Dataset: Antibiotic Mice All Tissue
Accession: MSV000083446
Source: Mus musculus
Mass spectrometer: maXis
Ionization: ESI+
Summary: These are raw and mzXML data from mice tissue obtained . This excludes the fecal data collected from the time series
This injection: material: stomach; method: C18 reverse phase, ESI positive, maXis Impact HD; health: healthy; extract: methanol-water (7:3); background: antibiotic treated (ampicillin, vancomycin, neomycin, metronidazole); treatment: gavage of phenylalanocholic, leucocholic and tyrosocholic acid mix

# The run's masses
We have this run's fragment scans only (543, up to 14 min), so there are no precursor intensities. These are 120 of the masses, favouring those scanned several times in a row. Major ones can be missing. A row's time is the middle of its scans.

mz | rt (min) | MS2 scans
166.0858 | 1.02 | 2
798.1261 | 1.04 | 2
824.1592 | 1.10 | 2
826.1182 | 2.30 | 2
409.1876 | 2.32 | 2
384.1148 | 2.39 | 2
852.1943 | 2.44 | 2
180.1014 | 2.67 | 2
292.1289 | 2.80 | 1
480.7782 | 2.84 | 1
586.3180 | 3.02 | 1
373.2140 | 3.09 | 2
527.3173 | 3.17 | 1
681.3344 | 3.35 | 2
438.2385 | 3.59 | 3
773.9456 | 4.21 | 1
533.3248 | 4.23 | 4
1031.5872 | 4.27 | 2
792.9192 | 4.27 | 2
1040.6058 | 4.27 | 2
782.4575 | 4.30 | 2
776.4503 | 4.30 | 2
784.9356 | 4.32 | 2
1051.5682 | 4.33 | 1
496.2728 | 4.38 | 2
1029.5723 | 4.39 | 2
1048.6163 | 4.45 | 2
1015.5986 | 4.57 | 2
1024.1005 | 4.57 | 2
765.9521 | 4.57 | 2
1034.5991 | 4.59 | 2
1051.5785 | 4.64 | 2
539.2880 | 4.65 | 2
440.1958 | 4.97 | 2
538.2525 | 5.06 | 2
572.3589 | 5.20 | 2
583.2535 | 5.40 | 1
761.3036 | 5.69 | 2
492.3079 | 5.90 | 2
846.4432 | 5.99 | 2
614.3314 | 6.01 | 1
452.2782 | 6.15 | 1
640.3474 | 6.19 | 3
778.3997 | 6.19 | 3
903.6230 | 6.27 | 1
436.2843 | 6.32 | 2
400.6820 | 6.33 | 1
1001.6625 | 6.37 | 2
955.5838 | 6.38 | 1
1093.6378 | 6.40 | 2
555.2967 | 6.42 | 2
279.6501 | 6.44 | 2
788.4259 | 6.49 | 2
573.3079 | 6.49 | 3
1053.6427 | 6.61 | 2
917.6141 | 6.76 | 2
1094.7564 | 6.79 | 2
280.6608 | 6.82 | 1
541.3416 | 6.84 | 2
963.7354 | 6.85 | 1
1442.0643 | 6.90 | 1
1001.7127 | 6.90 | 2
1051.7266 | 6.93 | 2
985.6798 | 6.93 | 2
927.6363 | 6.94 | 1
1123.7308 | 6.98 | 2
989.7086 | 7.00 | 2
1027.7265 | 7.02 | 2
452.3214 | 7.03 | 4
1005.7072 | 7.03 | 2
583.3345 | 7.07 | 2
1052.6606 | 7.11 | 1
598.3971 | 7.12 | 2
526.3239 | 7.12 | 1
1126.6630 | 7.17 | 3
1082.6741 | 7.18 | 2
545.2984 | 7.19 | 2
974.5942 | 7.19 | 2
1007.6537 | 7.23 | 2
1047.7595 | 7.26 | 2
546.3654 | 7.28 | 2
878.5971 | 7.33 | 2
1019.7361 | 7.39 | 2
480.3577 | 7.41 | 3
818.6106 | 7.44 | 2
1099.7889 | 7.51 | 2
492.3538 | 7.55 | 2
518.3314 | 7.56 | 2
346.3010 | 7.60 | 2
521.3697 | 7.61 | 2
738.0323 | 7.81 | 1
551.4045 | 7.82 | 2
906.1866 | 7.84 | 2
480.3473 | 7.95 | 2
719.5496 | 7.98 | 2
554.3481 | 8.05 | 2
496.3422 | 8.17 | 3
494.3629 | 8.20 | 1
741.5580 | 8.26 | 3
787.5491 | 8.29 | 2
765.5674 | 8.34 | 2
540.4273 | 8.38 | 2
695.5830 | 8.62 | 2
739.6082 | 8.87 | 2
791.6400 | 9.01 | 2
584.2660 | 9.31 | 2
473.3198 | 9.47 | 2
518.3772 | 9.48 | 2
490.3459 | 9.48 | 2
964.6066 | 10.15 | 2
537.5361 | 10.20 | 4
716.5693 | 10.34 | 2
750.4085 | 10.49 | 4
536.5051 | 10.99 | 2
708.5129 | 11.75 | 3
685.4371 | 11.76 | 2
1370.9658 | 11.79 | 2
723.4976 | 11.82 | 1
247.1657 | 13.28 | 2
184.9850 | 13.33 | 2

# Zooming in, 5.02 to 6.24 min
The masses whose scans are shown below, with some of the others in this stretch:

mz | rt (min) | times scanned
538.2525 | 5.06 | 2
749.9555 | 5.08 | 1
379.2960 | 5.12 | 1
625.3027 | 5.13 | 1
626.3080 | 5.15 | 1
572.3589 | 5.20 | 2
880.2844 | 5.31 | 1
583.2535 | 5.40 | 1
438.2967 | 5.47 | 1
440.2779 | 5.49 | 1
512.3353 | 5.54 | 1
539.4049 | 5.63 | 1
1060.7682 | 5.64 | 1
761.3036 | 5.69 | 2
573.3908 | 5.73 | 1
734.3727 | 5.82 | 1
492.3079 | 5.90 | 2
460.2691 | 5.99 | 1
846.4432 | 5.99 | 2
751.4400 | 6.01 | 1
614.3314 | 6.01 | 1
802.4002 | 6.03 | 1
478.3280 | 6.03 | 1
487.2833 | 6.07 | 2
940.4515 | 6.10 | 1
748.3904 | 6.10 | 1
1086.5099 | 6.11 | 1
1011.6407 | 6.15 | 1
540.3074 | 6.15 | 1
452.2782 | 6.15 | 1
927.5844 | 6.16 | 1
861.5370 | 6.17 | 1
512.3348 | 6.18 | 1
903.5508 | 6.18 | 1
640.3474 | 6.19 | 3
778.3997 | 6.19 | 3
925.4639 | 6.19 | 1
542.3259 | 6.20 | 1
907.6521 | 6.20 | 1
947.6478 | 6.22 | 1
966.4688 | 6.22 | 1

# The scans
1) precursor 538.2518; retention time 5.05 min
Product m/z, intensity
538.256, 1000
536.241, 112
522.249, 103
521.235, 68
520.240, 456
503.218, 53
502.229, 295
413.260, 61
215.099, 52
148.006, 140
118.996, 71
Neutral losses: H2O to 520.240, 2 H2O to 502.229. Candidate ion formulas, none certain: C27H35F3N3O5+, score 0.08.

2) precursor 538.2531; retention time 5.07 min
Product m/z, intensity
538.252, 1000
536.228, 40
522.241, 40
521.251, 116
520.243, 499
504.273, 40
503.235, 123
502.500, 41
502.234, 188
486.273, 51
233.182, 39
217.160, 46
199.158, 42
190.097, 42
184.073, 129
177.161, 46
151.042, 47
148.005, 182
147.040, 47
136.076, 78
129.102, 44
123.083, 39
Neutral losses: H2O to 520.243, 2 H2O to 502.234.

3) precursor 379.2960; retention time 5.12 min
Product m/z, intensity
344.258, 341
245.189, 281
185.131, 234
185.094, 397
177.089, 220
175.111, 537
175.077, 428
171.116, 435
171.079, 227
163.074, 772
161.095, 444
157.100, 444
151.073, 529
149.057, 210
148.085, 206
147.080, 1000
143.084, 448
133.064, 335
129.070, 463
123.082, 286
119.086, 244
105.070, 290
Neutral losses: H2O + NH3 to 344.258. Candidate ion formulas, none certain: C22H39N2O3+, score 0.65. The first would be C22H38N2O3 as [M+H]+. Assuming C22H39N2O3+: peaks explained: 175.111 C12H15O+, 163.074 C10H11O2+, 151.073 C9H11O2+, 147.080 C10H11O+.

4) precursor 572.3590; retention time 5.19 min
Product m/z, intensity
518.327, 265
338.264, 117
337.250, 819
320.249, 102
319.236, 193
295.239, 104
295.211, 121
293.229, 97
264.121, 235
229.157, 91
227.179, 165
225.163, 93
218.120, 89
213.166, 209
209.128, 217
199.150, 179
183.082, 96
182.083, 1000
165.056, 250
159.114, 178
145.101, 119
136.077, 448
Neutral losses: 3 H2O to 518.327. Peaks explained: 518.327 C33H44NO4+, 337.250 C24H33O+, 165.056 C9H9O3+, 136.077 C8H10NO+. Composition C33H50NO7+; not identified further. Confidence 1.00. Likely class: Steroids and steroid derivatives.

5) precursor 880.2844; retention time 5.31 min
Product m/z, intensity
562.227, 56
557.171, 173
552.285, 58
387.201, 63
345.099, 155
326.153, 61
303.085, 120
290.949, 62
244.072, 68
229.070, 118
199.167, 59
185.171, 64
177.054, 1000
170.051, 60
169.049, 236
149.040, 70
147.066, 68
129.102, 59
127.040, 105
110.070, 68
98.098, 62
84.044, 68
[M+NH4]+ of C40H46O21; probably COc1cc(C=CC(=O)OCC2OC(COC(C)=O)(OC3OC(COC(C)=O)C(OC(C)=O)C(O)C3OC(C)=O)C(OC(=O)C=Cc3ccc(O)c(OC)c3)C2O)ccc1O or a near isomer. A better scan would help confirm this. Confidence 0.82.
Candidates for C40H46O21 [M+NH4]+, with the chance of each:
0.34 COc1cc(C=CC(=O)OCC2OC(COC(C)=O)(OC3OC(COC(C)=O)C(OC(C)=O)C(O)C3OC(C)=O)C(OC(=O)C=Cc3ccc(O)c(OC)c3)C2O)ccc1O
0.18 COc1cc(C=CC(=O)OCC2OC(COC(C)=O)(OC3OC(COC(C)=O)C(O)C(OC(C)=O)C3OC(C)=O)C(OC(=O)C=Cc3ccc(O)c(OC)c3)C2O)ccc1O
0.14 COc1cc(C=CC(=O)OCC2OC(COC(C)=O)(OC3OC(COC(C)=O)C(OC(C)=O)C(OC(C)=O)C3O)C(OC(=O)C=Cc3ccc(O)c(OC)c3)C2O)ccc1O
0.34 other

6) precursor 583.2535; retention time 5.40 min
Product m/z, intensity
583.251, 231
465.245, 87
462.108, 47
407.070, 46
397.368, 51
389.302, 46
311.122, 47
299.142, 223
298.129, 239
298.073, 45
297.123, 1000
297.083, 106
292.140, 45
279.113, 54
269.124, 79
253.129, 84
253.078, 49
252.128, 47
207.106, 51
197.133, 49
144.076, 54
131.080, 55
Fragments: 299.142 C22H19O+, 297.123 C17H17N2O3+, 297.083 C11H13N4O6+, 253.129 C11H17N4O3+. Tentative composition C33H35N4O6+. Confidence 0.54.

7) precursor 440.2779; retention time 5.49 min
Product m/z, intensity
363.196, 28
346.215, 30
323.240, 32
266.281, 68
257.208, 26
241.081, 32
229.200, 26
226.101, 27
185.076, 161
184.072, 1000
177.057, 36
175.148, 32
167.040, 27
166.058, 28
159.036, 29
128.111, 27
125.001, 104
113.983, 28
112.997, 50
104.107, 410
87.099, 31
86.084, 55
Fragments: 184.072 C5H15NO4P+, 104.107 C5H14NO+. Fragments are those of a lysophosphatidylcholine. Mass fits LPC 12:0, C20H42NO7P, as [M+H]+. Branching and the place of the chain on the backbone are not determined.

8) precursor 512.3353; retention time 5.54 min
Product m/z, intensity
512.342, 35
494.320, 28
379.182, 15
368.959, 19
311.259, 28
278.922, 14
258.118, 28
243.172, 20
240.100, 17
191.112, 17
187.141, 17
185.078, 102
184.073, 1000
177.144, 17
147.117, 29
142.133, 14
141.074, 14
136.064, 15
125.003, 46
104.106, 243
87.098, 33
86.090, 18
Fragments: 184.073 C5H15NO4P+, 104.106 C5H14NO+. A weak lead: LPC 16:0;O, C24H50NO8P, [M+H]+. Confidence 0.94.

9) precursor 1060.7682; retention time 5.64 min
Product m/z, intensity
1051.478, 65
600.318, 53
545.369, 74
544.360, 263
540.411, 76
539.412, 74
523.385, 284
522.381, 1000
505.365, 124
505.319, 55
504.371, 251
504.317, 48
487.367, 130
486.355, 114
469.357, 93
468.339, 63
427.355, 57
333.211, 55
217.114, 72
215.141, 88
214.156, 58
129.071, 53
Composition C60H106N3O12+; not identified further. Another ion of the same compound would help confirm this. Some main peaks are unassigned, so the spectrum may be mixed.

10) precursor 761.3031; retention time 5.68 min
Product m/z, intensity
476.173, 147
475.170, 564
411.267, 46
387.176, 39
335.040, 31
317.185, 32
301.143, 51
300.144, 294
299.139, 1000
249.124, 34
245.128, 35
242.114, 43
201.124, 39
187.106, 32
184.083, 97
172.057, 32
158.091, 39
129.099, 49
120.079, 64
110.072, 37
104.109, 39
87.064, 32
Assigned ions: 299.139 C17H19N2O3+, 242.114 C10H16N3O4+, 184.083 C5H14NO6+, 120.079 C8H10N+. [M+H]+ of C39H44N4O12; a weak lead is Bilirubin glucuronide, C=CC1=C(C)C(=Cc2[nH]c(Cc3[nH]c(C=C4NC(=O)C(C)=C4C=C)c(C)c3CCC(=O)O)c(CCC(=O)OC3OC(C(=O)O)C(O)C(O)C3O)c2C)NC1=O or something close to it. Confidence 0.52. Likely class: Tetrapyrroles and derivatives.
Candidates for C39H44N4O12 [M+H]+, with the chance of each:
0.23 Bilirubin glucuronide, C=CC1=C(C)C(=Cc2[nH]c(Cc3[nH]c(C=C4NC(=O)C(C)=C4C=C)c(C)c3CCC(=O)O)c(CCC(=O)OC3OC(C(=O)O)C(O)C(O)C3O)c2C)NC1=O
0.21 mono(glucosyluronic acid)bilirubin, C=CC1=C(C)C(=Cc2[nH]c(Cc3[nH]c(C=C4NC(=O)C(C)=C4C=C)c(C)c3CCC(=O)OC3OC(C(=O)O)C(O)C(O)C3O)c(CCC(=O)O)c2C)NC1=O
0.03 C=CC1=C(C)C(=Cc2[nH]c(Cc3[nH]c(C=C4NC(=O)C(C)=C4C=C)c(C)c3CCC(=O)O)c(CCC(=O)OC3C(O)C(O)OC(C(=O)O)C3O)c2C)NC1=O
0.03 C=CC1=C(C)C(=Cc2[nH]c(Cc3[nH]c(C=C4NC(=O)C(C)=C4C=C)c(C)c3CCC(=O)O)c(CCC(=O)OC3C(O)OC(C(=O)O)C(O)C3O)c2C)NC1=O
0.50 other

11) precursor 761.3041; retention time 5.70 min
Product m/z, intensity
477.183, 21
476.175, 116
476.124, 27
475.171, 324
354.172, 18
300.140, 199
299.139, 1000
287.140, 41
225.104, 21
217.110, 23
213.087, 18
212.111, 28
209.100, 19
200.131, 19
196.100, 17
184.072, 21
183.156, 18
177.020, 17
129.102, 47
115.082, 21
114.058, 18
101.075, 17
Fragment formulas: 299.139 C17H19N2O3+, 129.102 C6H13N2O+. [M+H]+ of C39H44N4O12; a weak lead is Bilirubin glucuronide, C=CC1=C(C)C(=Cc2[nH]c(Cc3[nH]c(C=C4NC(=O)C(C)=C4C=C)c(C)c3CCC(=O)O)c(CCC(=O)OC3OC(C(=O)O)C(O)C(O)C3O)c2C)NC1=O or something close to it. Confidence 0.52. Likely class: Tetrapyrroles and derivatives.
Candidates for C39H44N4O12 [M+H]+, with the chance of each:
0.23 Bilirubin glucuronide, C=CC1=C(C)C(=Cc2[nH]c(Cc3[nH]c(C=C4NC(=O)C(C)=C4C=C)c(C)c3CCC(=O)O)c(CCC(=O)OC3OC(C(=O)O)C(O)C(O)C3O)c2C)NC1=O
0.21 mono(glucosyluronic acid)bilirubin, C=CC1=C(C)C(=Cc2[nH]c(Cc3[nH]c(C=C4NC(=O)C(C)=C4C=C)c(C)c3CCC(=O)OC3OC(C(=O)O)C(O)C(O)C3O)c(CCC(=O)O)c2C)NC1=O
0.03 C=CC1=C(C)C(=Cc2[nH]c(Cc3[nH]c(C=C4NC(=O)C(C)=C4C=C)c(C)c3CCC(=O)O)c(CCC(=O)OC3C(O)C(O)OC(C(=O)O)C3O)c2C)NC1=O
0.03 C=CC1=C(C)C(=Cc2[nH]c(Cc3[nH]c(C=C4NC(=O)C(C)=C4C=C)c(C)c3CCC(=O)O)c(CCC(=O)OC3C(O)OC(C(=O)O)C(O)C3O)c2C)NC1=O
0.50 other

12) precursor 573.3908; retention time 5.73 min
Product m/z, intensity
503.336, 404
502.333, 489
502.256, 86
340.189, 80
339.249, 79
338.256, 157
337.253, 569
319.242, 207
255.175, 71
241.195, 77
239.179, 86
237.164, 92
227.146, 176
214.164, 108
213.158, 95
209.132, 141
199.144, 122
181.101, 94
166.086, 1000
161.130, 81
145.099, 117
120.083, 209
Peaks explained: 337.253 C24H33O+, 166.086 C9H12NO2+. Tentatively Phe-CA, CC(CCC(=O)NC(Cc1ccccc1)C(=O)O)C1CCC2C3C(O)CC4CC(O)CCC4(C)C3CC(O)C12C (C33H49NO6, [M+NH4]+). Confidence 0.53. Likely class: Steroids and steroid derivatives.
Candidates for C33H49NO6 [M+NH4]+, with the chance of each:
0.53 Phe-CA, CC(CCC(=O)NC(Cc1ccccc1)C(=O)O)C1CCC2C3C(O)CC4CC(O)CCC4(C)C3CC(O)C12C
0.47 other

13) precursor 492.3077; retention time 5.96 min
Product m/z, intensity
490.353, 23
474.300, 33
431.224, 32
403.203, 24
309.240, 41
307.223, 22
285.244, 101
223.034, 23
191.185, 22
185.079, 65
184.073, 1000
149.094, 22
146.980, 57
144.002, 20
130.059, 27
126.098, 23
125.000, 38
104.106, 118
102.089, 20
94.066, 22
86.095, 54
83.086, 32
Probably LPC 16:2, C24H46NO7P, as [M+H]+. A better scan would help confirm this. Confidence 0.76.

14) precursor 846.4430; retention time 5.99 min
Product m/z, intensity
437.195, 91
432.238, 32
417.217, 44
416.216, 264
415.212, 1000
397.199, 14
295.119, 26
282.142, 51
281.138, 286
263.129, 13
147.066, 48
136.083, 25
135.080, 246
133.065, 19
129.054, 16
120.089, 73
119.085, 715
Tentative composition C48H64NO12+. Another ion of the same compound would help confirm this. Confidence 0.70.

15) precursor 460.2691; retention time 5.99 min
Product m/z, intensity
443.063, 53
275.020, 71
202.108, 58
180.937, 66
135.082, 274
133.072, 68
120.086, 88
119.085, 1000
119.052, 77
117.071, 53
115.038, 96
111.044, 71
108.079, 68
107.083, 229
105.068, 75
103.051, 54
Tentative composition C26H38NO6+. A better scan would help confirm this. Confidence 0.70.

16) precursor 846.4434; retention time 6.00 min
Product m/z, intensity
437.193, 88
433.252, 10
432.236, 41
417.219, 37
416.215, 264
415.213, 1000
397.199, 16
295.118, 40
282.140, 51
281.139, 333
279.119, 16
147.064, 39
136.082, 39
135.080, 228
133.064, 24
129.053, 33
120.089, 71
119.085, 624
Tentative composition C48H64NO12+. Another ion of the same compound would help confirm this. Confidence 0.70.

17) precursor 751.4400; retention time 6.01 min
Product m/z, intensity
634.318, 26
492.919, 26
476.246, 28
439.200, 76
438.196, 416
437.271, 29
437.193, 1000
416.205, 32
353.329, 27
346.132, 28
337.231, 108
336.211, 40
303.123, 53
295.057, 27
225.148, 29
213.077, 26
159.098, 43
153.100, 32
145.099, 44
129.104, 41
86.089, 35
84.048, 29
Unknown.

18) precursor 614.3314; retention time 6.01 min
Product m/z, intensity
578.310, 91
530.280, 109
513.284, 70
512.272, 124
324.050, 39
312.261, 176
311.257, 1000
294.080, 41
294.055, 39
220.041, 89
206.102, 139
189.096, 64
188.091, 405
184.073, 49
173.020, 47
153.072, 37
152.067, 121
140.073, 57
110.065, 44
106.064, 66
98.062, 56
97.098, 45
Fragments: 311.257 C19H35O3+, 188.091 C8H14NO4+. Tentative composition C27H53NO12P+. Confidence 0.59.
Candidates for C27H52NO12P [M+H]+, with the chance of each:
0.09 CCCCCCC=CCCCCCCCC(=O)OCC(O)COP(=O)(O)OCCNCC1(O)OCC(O)C(O)C1O (in silico)
0.04 CCCCCCC=CCCCCCCCC(=O)OC(CO)COP(=O)(O)OCCNCC1(O)OCC(O)C(O)C1O (in silico)
0.87 other

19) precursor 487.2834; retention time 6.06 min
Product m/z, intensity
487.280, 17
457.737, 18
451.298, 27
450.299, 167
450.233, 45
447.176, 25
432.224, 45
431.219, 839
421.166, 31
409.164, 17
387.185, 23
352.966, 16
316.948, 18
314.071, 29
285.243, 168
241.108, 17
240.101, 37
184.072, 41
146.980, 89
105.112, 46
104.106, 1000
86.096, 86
Neutral losses: C4H8 to 431.219. Fragments with one fitting formula: 104.106 C5H14NO+, 86.096 C5H12N+.

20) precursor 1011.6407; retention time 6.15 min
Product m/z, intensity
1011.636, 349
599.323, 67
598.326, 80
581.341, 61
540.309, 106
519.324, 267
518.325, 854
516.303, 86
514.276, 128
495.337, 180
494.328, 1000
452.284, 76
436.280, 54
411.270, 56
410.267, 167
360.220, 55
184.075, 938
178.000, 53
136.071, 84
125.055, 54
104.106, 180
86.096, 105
A weak lead: LPC 17:2, C25H48NO7P, [2M+H]+. Another ion of the same compound would help confirm this. Confidence 0.87.

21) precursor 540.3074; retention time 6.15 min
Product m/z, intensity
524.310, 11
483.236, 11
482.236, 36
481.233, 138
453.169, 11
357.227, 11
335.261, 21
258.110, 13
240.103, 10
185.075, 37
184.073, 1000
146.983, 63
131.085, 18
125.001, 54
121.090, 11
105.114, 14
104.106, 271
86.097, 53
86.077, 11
Neutral losses: C3H9N to 481.233. Fragments: 481.233 C23H39NaO7P+, 104.106 C5H14NO+. Tentative composition C26H48NNaO7P+. Confidence 0.63.

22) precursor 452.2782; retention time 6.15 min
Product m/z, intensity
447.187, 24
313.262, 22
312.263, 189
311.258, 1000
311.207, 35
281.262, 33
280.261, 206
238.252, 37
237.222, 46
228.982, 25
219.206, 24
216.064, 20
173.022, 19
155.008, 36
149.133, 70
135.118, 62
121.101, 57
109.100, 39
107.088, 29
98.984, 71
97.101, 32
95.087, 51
Assigned ions: 311.258 C19H35O3+, 280.261 C18H34NO+, 98.984 H4O4P+. lysophosphatidylethanolamine; LPE 16:1; C21H42NO7P; [M+H]+.

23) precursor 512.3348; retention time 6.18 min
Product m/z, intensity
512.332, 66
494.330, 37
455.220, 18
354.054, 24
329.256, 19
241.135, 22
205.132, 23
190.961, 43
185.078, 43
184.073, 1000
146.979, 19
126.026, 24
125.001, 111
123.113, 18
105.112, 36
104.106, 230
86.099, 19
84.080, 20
A weak lead: LPC 16:0;O, C24H50NO8P, [M+H]+. A better scan would help confirm this. Confidence 0.78.

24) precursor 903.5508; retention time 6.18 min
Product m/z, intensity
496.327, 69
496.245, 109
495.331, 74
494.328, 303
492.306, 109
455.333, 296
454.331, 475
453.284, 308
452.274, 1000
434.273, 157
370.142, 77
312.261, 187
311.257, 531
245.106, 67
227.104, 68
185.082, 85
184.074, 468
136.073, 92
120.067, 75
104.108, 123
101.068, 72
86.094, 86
Elutes with scan 22, and the two masses fit one molecule, C21H42NO7P, as [M+H]+ there and [2M+H]+ here. That would make the ion C42H85N2O14P2+.

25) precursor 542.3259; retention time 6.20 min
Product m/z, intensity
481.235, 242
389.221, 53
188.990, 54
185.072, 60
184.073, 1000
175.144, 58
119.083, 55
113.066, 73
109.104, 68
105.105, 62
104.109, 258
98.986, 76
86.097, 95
Peaks explained: 104.109 C5H14NO+, 86.097 C5H12N+. Probably LPC 20:5, C28H48NO7P, as [M+H]+. Confidence 0.79.

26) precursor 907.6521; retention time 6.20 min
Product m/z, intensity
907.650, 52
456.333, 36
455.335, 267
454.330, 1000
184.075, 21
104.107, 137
Tentative composition C44H97N2O12P2+. Confidence 0.79.

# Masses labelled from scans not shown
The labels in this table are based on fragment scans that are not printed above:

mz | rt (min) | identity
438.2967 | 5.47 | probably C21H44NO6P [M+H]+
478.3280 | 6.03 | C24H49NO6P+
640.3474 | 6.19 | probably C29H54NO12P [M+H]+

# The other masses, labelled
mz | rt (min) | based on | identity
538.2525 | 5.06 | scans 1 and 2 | no label
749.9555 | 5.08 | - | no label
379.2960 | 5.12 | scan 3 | no label
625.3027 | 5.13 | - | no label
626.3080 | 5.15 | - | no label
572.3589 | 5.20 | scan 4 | C33H50NO7+
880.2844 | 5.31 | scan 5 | likely COc1cc(C=CC(=O)OCC2OC(COC(C)=O)(OC3OC(COC(C)=O)C(OC(C)=O)C(O)C3OC(C)=O)C(OC(=O)C=Cc3ccc(O)c(OC)c3)C2O)ccc1O or an isomer, C40H46O21 [M+NH4]+
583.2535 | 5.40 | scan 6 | tentatively C33H35N4O6+
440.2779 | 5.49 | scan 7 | LPC 12:0, C20H42NO7P [M+H]+
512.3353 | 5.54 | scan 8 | tentatively LPC 16:0;O, C24H50NO8P [M+H]+
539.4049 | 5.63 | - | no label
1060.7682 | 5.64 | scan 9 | probably C60H106N3O12+ (the spectrum may be mixed)
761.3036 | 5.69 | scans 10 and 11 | tentatively Bilirubin glucuronide or an isomer, C39H44N4O12 [M+H]+
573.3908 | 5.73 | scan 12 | tentatively Phe-CA, C33H49NO6 [M+NH4]+
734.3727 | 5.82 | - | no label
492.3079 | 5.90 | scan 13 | likely LPC 16:2, C24H46NO7P [M+H]+
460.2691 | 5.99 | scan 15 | tentatively C26H38NO6+
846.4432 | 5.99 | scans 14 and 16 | tentatively C48H64NO12+
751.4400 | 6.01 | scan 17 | no label
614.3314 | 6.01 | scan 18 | tentatively C27H53NO12P+
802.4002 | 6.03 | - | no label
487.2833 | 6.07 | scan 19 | no label
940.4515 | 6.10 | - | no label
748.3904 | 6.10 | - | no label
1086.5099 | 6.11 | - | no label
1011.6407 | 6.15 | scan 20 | tentatively LPC 17:2, C25H48NO7P [2M+H]+
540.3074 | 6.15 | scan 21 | tentatively C26H48NNaO7P+
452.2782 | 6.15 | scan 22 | LPE 16:1, C21H42NO7P [M+H]+
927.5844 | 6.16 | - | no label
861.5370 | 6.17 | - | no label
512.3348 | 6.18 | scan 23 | tentatively LPC 16:0;O, C24H50NO8P [M+H]+
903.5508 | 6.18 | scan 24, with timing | probably [2M+H]+ of the molecule that gives 452.2782 (LPE 16:1)
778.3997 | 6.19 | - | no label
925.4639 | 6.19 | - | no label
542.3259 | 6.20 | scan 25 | likely LPC 20:5, C28H48NO7P [M+H]+
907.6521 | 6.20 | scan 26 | tentatively C44H97N2O12P2+
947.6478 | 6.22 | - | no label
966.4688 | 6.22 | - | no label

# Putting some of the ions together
- At 6.15 min, 2 masses probably come from one molecule, LPE 16:1 (C21H42NO7P): 452.2782 [M+H]+ and 903.5508 [2M+H]+.